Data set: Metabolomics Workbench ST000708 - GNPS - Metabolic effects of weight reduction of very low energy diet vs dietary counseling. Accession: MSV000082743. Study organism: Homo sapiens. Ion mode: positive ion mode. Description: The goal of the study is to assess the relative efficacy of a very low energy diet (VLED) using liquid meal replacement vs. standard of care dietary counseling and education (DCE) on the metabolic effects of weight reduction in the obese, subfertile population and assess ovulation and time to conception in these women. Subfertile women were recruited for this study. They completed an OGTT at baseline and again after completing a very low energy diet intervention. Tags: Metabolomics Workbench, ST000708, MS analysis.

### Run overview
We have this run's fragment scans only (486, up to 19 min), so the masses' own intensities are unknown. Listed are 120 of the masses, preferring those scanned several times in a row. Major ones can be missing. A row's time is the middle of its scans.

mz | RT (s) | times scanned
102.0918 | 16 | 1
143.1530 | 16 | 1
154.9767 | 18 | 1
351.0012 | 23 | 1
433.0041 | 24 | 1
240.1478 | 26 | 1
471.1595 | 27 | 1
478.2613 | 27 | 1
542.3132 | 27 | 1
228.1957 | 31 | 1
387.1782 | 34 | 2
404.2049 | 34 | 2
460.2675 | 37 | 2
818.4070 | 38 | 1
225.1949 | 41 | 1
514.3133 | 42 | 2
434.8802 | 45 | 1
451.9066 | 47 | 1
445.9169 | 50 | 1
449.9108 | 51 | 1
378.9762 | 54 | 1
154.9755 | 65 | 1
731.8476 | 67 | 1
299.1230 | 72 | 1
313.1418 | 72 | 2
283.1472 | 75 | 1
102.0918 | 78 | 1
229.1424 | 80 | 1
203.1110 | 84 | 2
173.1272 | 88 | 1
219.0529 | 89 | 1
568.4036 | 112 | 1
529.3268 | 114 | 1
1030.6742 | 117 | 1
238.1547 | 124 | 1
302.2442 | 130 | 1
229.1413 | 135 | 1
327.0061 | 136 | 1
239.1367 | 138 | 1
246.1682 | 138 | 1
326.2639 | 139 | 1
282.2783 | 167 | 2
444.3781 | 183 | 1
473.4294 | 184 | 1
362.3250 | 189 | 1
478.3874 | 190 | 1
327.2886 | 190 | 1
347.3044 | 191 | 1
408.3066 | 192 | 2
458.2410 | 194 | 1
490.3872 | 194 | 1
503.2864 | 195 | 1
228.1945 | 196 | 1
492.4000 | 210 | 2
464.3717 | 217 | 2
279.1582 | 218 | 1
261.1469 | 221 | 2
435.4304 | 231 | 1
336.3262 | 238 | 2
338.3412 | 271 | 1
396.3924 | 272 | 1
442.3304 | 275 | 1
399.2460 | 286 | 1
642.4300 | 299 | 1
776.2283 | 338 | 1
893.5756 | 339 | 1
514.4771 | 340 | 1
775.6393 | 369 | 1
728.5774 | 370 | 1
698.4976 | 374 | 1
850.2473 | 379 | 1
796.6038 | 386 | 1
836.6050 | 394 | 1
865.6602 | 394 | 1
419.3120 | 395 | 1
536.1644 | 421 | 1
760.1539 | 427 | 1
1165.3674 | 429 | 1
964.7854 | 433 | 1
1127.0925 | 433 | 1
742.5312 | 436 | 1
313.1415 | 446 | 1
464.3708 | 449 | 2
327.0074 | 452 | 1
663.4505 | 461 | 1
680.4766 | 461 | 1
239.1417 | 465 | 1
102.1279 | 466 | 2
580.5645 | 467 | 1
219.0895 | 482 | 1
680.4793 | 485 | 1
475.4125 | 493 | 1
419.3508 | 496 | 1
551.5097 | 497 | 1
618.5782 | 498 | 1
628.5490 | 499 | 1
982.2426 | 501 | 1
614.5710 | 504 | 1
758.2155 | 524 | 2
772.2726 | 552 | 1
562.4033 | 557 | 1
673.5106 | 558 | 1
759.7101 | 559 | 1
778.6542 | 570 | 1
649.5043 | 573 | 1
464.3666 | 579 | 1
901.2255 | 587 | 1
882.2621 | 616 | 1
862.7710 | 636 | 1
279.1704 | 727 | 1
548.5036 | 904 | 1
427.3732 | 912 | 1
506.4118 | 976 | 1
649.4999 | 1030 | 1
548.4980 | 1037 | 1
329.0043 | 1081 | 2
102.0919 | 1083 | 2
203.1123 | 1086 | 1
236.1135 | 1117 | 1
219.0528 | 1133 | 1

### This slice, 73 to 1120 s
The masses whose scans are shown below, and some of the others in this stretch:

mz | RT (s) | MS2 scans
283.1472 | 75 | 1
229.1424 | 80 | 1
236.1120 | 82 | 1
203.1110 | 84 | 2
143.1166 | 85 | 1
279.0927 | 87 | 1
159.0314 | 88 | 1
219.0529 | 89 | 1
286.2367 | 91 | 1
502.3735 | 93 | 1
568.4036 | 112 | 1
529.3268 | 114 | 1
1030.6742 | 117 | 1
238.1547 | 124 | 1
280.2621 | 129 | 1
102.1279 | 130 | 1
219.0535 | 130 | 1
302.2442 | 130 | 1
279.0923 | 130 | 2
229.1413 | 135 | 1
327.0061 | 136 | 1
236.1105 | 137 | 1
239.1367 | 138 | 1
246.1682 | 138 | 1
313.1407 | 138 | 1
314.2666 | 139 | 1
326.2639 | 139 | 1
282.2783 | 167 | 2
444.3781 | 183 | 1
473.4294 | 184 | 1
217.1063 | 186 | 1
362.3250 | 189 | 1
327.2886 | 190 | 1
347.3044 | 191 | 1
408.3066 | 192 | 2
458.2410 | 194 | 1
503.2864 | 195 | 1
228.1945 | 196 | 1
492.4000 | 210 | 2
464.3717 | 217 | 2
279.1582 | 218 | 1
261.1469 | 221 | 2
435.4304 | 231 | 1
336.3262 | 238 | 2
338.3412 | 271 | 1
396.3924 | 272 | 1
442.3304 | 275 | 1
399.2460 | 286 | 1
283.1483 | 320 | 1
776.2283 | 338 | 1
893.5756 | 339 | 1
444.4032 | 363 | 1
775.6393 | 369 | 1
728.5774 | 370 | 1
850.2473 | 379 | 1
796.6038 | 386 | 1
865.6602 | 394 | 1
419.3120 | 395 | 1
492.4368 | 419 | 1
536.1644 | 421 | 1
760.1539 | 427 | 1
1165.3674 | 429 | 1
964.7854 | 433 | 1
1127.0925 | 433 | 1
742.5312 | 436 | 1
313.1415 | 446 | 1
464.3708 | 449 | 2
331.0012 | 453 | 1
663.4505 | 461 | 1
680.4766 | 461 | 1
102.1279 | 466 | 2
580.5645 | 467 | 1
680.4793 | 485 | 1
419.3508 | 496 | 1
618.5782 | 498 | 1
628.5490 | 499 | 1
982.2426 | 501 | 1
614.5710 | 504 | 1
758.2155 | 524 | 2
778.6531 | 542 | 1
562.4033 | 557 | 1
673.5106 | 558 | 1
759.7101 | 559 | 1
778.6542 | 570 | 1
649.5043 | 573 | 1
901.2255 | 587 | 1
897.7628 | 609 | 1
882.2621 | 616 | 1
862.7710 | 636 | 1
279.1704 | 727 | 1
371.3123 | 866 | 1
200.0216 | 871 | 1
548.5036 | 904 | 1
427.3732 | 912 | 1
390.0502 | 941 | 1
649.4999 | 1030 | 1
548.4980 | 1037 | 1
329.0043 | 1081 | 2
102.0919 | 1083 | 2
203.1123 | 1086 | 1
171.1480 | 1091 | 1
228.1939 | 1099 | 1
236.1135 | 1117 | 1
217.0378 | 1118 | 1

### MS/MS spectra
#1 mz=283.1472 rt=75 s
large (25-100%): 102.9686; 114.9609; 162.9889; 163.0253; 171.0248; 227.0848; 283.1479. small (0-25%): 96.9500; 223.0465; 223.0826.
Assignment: Tentative composition C12H28O3PS+.

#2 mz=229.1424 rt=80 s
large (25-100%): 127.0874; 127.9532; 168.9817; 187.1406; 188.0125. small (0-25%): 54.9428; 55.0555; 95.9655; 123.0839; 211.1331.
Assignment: Tentative composition C12H21O4+. This spectrum alone may not be enough to confirm it. Some main peaks are unassigned, so the spectrum may be mixed.

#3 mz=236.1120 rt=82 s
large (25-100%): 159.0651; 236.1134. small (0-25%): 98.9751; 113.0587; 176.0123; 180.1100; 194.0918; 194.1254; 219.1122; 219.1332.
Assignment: [M+NH4]+ of C9H14O6; probably triacetin, CC(=O)OCC(COC(C)=O)OC(C)=O or a near isomer.
Annotated peaks:
- m/z 236.1134 C9H18NO6+ (precursor)
- m/z 159.0651 C7H11O4+ (C2H7NO2 lost)
- m/z 113.0587 C6H9O2+ (C3H9NO4 lost)
Chance of each structure for C9H14O6 [M+NH4]+:
- triacetin, CC(=O)OCC(COC(C)=O)OC(C)=O: 0.39
- something else: 0.61

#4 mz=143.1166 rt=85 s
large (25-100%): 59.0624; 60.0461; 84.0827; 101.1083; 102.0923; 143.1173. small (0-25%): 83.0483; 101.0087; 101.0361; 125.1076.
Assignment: Tentative composition C7H15N2O+. This spectrum alone may not be enough to confirm it.

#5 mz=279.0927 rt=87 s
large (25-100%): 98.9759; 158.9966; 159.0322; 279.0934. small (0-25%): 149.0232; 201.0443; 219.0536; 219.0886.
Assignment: Composition C18H16OP+; not identified further. Some main peaks are unassigned, so the spectrum may be mixed.

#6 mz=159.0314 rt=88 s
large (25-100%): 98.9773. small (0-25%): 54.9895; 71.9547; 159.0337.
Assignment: Reads as inorganic or metal-containing ion.

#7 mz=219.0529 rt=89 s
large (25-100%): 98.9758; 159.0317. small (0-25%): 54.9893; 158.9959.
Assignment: Reads as metal adduct ion.

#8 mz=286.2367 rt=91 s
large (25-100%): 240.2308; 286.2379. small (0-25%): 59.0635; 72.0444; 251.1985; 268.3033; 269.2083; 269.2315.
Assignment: Tentative composition C16H32NO3+. This spectrum alone may not be enough to confirm it.
Annotated peaks:
- m/z 286.2379 C16H32NO3+ (precursor)
- m/z 240.2308 C15H30NO+ (CH2O2 lost)

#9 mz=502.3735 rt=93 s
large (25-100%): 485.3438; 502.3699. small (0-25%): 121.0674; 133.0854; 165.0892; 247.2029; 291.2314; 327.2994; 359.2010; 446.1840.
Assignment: Tentative composition C27H52NO7+. This scan alone may not settle the call.

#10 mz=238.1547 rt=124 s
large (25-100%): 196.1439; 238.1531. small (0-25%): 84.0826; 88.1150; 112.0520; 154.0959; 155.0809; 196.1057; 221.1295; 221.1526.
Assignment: Tentative composition C12H20N3O2+. This scan alone may not settle the call.

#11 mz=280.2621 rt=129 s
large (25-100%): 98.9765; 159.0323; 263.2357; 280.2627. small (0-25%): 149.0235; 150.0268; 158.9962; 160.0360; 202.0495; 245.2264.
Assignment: Tentative composition C18H34NO+.

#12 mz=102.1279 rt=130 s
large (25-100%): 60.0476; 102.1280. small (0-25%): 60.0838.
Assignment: Tentative composition C6H16N+.

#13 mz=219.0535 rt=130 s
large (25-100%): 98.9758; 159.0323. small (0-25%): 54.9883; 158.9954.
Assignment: Reads as metal adduct ion.

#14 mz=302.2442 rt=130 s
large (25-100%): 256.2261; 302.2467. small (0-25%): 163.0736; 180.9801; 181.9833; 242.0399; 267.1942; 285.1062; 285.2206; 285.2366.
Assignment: Composition C18H33NNaO+; not identified further. Another ion of the same compound would help confirm this.

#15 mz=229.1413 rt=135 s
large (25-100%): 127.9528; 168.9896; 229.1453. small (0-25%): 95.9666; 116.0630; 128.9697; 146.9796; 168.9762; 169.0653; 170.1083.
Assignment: Formula: undetermined. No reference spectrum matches.

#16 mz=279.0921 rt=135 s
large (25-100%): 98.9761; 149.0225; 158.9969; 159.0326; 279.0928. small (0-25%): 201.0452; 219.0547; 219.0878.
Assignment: Reads as metal adduct ion.

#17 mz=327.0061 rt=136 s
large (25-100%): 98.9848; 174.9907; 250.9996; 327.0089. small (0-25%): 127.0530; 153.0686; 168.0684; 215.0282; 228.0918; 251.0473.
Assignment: Composition C9H19Cl3O4P+; not identified further. This scan alone may not settle the call.

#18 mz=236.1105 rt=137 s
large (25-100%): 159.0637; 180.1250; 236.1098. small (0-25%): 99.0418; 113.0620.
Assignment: Tentative composition C8H15N5NaO2+.
Annotated peaks:
- m/z 236.1098 C8H15N5NaO2+ (precursor)
- m/z 159.0637 C6H8N4Na+ (C2H7NO2 lost)
- m/z 99.0418 C3H8NaO2+ (C5H7N5 lost)

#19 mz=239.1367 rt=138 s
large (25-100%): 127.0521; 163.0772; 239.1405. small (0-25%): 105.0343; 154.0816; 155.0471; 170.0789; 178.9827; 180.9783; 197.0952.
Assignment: Formula: undetermined. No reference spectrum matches.

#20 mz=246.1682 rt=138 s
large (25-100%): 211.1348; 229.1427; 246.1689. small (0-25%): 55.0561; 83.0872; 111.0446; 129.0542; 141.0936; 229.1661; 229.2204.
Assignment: Neutral losses: NH3 to 229.1427. Formula: undetermined. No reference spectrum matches.

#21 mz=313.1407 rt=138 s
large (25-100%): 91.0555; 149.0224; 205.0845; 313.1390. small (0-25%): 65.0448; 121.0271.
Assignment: [M+H]+ of C19H20O4; a weak lead is Benzyl butyl phthalate, CCCCOC(=O)c1ccccc1C(=O)OCc1ccccc1 or something close to it. This scan alone may not settle the call.
Annotated peaks:
- m/z 205.0845 C12H13O3+ (C7H8O lost)
- m/z 149.0224 C8H5O3+ (C11H16O lost)

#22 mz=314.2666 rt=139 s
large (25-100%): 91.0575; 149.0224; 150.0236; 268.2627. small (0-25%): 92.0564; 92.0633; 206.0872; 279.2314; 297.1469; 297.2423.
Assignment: Ion C18H36NO3+, likely [M+H]+ of C18H35NO3; structure open.

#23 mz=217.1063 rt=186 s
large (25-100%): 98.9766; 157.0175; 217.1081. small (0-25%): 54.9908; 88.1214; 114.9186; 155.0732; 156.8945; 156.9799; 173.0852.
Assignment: Tentative composition C10H17O5+. This spectrum alone may not be enough to confirm it. Some main peaks are unassigned, so the spectrum may be mixed.

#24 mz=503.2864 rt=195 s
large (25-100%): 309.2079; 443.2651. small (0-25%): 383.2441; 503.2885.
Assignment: Neutral losses: C2H4O2 to 443.2651. Candidate ion formulas, none certain: C22H47O10S+ 0.20. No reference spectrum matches.

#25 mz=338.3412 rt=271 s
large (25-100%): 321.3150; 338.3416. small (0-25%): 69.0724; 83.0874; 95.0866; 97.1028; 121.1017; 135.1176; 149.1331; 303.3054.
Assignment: Composition C22H44NO+; not identified further. This scan alone may not settle the call.
Annotated peaks:
- m/z 338.3416 C22H44NO+ (precursor)
- m/z 321.3150 C22H41O+ (NH3 lost)
- m/z 303.3054 C22H39+ (H2O + NH3 lost)
- m/z 149.1331 C11H17+
- m/z 121.1017 C9H13+

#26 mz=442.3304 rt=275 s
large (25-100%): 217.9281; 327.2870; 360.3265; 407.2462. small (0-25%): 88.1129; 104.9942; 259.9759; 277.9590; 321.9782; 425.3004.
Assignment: Tentative composition C28H44NO3+.

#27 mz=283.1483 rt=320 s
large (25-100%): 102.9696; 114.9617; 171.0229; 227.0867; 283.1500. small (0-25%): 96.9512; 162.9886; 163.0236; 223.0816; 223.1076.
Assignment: Tentative composition C12H28O3PS+. Class: Organic phosphoric acids and derivatives.
Annotated peaks:
- m/z 283.1500 C12H28O3PS+ (precursor)
- m/z 227.0867 C8H20O3PS+ (C4H8 lost)
- m/z 171.0229 C4H12O3PS+ (C8H16 lost)
- m/z 114.9617 H4O3PS+ (C12H24 lost)

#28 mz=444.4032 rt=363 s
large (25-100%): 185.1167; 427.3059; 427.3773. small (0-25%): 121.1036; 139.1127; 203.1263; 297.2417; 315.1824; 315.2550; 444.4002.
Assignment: Ion C26H54NO4+, likely [M+NH4]+ of C26H50O4; structure open. Class: Fatty Acyls. This scan alone may not settle the call.
Annotated peaks:
- m/z 444.4002 C26H54NO4+ (precursor)
- m/z 427.3773 C26H51O4+ (NH3 lost)
- m/z 203.1263 C10H19O4+
- m/z 185.1167 C10H17O3+

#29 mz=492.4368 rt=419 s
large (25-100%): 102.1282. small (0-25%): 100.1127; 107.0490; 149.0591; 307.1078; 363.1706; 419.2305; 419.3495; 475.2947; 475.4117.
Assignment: Tentative composition C31H58NO3+.
Annotated peaks:
- m/z 475.4117 C31H55O3+ (NH3 lost)
- m/z 419.3495 C27H47O3+ (C4H11N lost)
- m/z 149.0591 C9H9O2+
- m/z 107.0490 C7H7O+

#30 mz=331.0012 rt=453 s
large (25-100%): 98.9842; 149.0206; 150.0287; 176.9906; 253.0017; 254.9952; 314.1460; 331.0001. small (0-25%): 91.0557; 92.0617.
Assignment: Formula: undetermined. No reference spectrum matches.

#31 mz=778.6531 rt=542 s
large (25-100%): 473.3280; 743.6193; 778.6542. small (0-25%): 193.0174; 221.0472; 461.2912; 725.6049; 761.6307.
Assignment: Tentative composition C47H88NO7+. This spectrum alone may not be enough to confirm it.
Annotated peaks:
- m/z 778.6542 C47H88NO7+ (precursor)
- m/z 761.6307 C47H85O7+ (NH3 lost)
- m/z 743.6193 C47H83O6+ (H2O + NH3 lost)
- m/z 725.6049 C47H81O5+ (2 H2O + NH3 lost)

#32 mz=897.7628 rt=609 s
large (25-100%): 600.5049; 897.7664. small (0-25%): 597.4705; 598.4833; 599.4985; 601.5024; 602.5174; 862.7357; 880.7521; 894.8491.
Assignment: Tentative composition C56H101N2O6+. Another ion of the same compound would help confirm this.
Annotated peaks:
- m/z 897.7664 C56H101N2O6+ (precursor)
- m/z 599.4985 C34H67N2O6+
- m/z 598.4833 C38H64NO4+
- m/z 597.4705 C38H63NO4+•

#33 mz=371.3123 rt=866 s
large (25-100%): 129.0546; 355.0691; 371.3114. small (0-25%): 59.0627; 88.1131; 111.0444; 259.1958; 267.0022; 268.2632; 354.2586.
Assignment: Low-mass fragments fit 129.0546 C6H9O3+, 111.0444 C6H7O2+. Formula: undetermined. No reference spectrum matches.

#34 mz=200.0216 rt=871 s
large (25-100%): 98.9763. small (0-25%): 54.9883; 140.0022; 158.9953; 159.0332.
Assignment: Probably not a sample metabolite as such: calcium adduct ion, CaC6H10NO4+.

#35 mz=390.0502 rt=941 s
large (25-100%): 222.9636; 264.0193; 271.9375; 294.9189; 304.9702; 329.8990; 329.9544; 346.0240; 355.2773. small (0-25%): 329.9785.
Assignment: Reads as inorganic or metal-containing ion.

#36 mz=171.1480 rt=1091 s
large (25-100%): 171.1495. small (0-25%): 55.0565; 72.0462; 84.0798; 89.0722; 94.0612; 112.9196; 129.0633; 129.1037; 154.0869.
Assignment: Ion C9H19N2O+, likely [M+H]+ of C9H18N2O; structure open.

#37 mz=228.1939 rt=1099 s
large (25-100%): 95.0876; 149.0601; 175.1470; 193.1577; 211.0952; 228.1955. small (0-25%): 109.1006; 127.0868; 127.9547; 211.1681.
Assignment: Tentative composition C13H26NO2+. This spectrum alone may not be enough to confirm it.

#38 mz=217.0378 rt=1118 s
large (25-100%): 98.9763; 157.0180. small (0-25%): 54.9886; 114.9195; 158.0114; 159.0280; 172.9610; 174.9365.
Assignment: Neutral losses: C2H4O2 to 157.0180. Candidate ion formulas, none certain: C5H15O5P2+ 0.46. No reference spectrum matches.

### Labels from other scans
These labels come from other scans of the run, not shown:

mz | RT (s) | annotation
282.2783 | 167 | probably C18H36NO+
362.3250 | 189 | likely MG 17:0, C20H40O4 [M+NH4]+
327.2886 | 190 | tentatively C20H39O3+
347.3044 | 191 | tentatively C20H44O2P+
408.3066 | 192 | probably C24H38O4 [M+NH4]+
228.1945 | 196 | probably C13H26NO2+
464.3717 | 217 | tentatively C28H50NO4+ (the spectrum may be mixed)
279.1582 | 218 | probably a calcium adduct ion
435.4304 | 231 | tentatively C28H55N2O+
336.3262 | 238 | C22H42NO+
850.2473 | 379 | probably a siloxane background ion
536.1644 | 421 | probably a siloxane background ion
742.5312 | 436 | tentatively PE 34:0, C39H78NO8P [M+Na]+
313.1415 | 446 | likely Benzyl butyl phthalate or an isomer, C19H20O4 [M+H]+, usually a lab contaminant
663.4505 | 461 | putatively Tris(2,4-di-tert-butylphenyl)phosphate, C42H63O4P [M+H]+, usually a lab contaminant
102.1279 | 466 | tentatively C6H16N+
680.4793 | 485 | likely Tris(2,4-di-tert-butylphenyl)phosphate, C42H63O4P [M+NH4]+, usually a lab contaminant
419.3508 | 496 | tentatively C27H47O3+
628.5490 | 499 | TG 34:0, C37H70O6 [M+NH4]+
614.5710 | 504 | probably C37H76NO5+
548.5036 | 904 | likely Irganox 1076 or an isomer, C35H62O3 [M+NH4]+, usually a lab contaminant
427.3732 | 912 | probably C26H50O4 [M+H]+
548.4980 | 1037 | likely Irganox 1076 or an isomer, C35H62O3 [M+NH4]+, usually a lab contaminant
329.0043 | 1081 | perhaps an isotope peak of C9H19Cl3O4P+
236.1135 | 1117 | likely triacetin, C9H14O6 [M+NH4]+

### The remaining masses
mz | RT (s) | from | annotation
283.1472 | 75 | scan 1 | tentatively C12H28O3PS+
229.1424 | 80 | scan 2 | tentatively C12H21O4+ (the spectrum may be mixed)
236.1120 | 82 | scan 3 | likely triacetin or an isomer, C9H14O6 [M+NH4]+
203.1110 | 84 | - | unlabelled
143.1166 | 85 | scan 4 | tentatively C7H15N2O+
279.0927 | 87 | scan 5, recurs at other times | probably C18H16OP+ (the spectrum may be mixed) (perhaps background, or a peak's tail)
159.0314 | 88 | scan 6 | probably an inorganic or metal-containing ion
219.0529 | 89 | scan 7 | probably a metal adduct ion
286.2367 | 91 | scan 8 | tentatively C16H32NO3+
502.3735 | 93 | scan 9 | tentatively C27H52NO7+
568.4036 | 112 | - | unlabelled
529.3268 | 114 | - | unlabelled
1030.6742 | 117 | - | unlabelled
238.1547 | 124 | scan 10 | tentatively C12H20N3O2+
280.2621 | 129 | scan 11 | tentatively C18H34NO+
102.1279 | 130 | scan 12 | tentatively C6H16N+
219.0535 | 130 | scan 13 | probably a metal adduct ion
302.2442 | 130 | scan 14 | probably C18H33NNaO+
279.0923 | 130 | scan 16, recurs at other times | probably a metal adduct ion (perhaps background, or a peak's tail)
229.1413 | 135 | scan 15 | unlabelled
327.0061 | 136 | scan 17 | probably C9H19Cl3O4P+
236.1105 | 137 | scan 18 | tentatively C8H15N5NaO2+
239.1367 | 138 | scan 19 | unlabelled
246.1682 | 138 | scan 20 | unlabelled
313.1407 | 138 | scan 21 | tentatively Benzyl butyl phthalate or an isomer, C19H20O4 [M+H]+, usually a lab contaminant
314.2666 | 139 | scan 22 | probably C18H35NO3 [M+H]+
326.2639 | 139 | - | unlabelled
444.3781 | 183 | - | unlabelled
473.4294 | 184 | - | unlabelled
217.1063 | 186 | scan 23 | tentatively C10H17O5+ (the spectrum may be mixed)
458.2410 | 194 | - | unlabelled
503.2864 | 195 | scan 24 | unlabelled
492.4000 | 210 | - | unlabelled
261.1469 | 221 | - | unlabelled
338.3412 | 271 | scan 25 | probably C22H44NO+
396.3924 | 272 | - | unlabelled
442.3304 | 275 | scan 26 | tentatively C28H44NO3+
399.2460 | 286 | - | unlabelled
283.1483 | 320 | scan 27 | tentatively C12H28O3PS+
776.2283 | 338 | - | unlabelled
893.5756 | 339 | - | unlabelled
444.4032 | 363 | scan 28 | probably C26H50O4 [M+NH4]+
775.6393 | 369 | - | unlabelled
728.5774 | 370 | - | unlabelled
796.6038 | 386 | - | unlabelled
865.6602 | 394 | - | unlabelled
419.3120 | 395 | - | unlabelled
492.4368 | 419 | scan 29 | tentatively C31H58NO3+
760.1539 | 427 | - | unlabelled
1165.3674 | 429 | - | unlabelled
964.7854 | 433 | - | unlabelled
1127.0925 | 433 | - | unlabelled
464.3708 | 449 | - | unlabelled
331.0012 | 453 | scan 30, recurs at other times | unlabelled (perhaps background, or a peak's tail)
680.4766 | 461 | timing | probably [M+NH4]+ of the molecule that gives 663.4505 (putatively Tris(2,4-di-tert-butylphenyl)phosphate), usually a lab contaminant
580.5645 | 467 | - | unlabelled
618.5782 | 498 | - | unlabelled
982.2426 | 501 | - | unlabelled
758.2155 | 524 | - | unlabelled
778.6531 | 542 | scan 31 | tentatively C47H88NO7+
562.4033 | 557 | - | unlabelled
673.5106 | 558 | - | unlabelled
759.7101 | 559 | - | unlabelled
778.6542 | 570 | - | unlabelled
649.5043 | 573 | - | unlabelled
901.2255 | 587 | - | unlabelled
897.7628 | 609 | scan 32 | tentatively C56H101N2O6+
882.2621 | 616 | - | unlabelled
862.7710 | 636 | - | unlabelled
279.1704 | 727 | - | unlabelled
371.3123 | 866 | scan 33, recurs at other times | unlabelled (perhaps background, or a peak's tail)
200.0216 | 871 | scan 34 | probably a calcium adduct ion
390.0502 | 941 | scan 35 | probably an inorganic or metal-containing ion
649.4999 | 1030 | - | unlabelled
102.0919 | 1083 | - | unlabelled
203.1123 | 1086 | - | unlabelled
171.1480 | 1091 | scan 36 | probably C9H18N2O [M+H]+
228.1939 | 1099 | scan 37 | tentatively C13H26NO2+
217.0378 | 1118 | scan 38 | unlabelled

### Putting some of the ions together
- At 461 s, 2 masses probably come from one molecule, putatively Tris(2,4-di-tert-butylphenyl)phosphate (C42H63O4P), usually a lab contaminant: 663.4505 [M+H]+ and 680.4766 [M+NH4]+.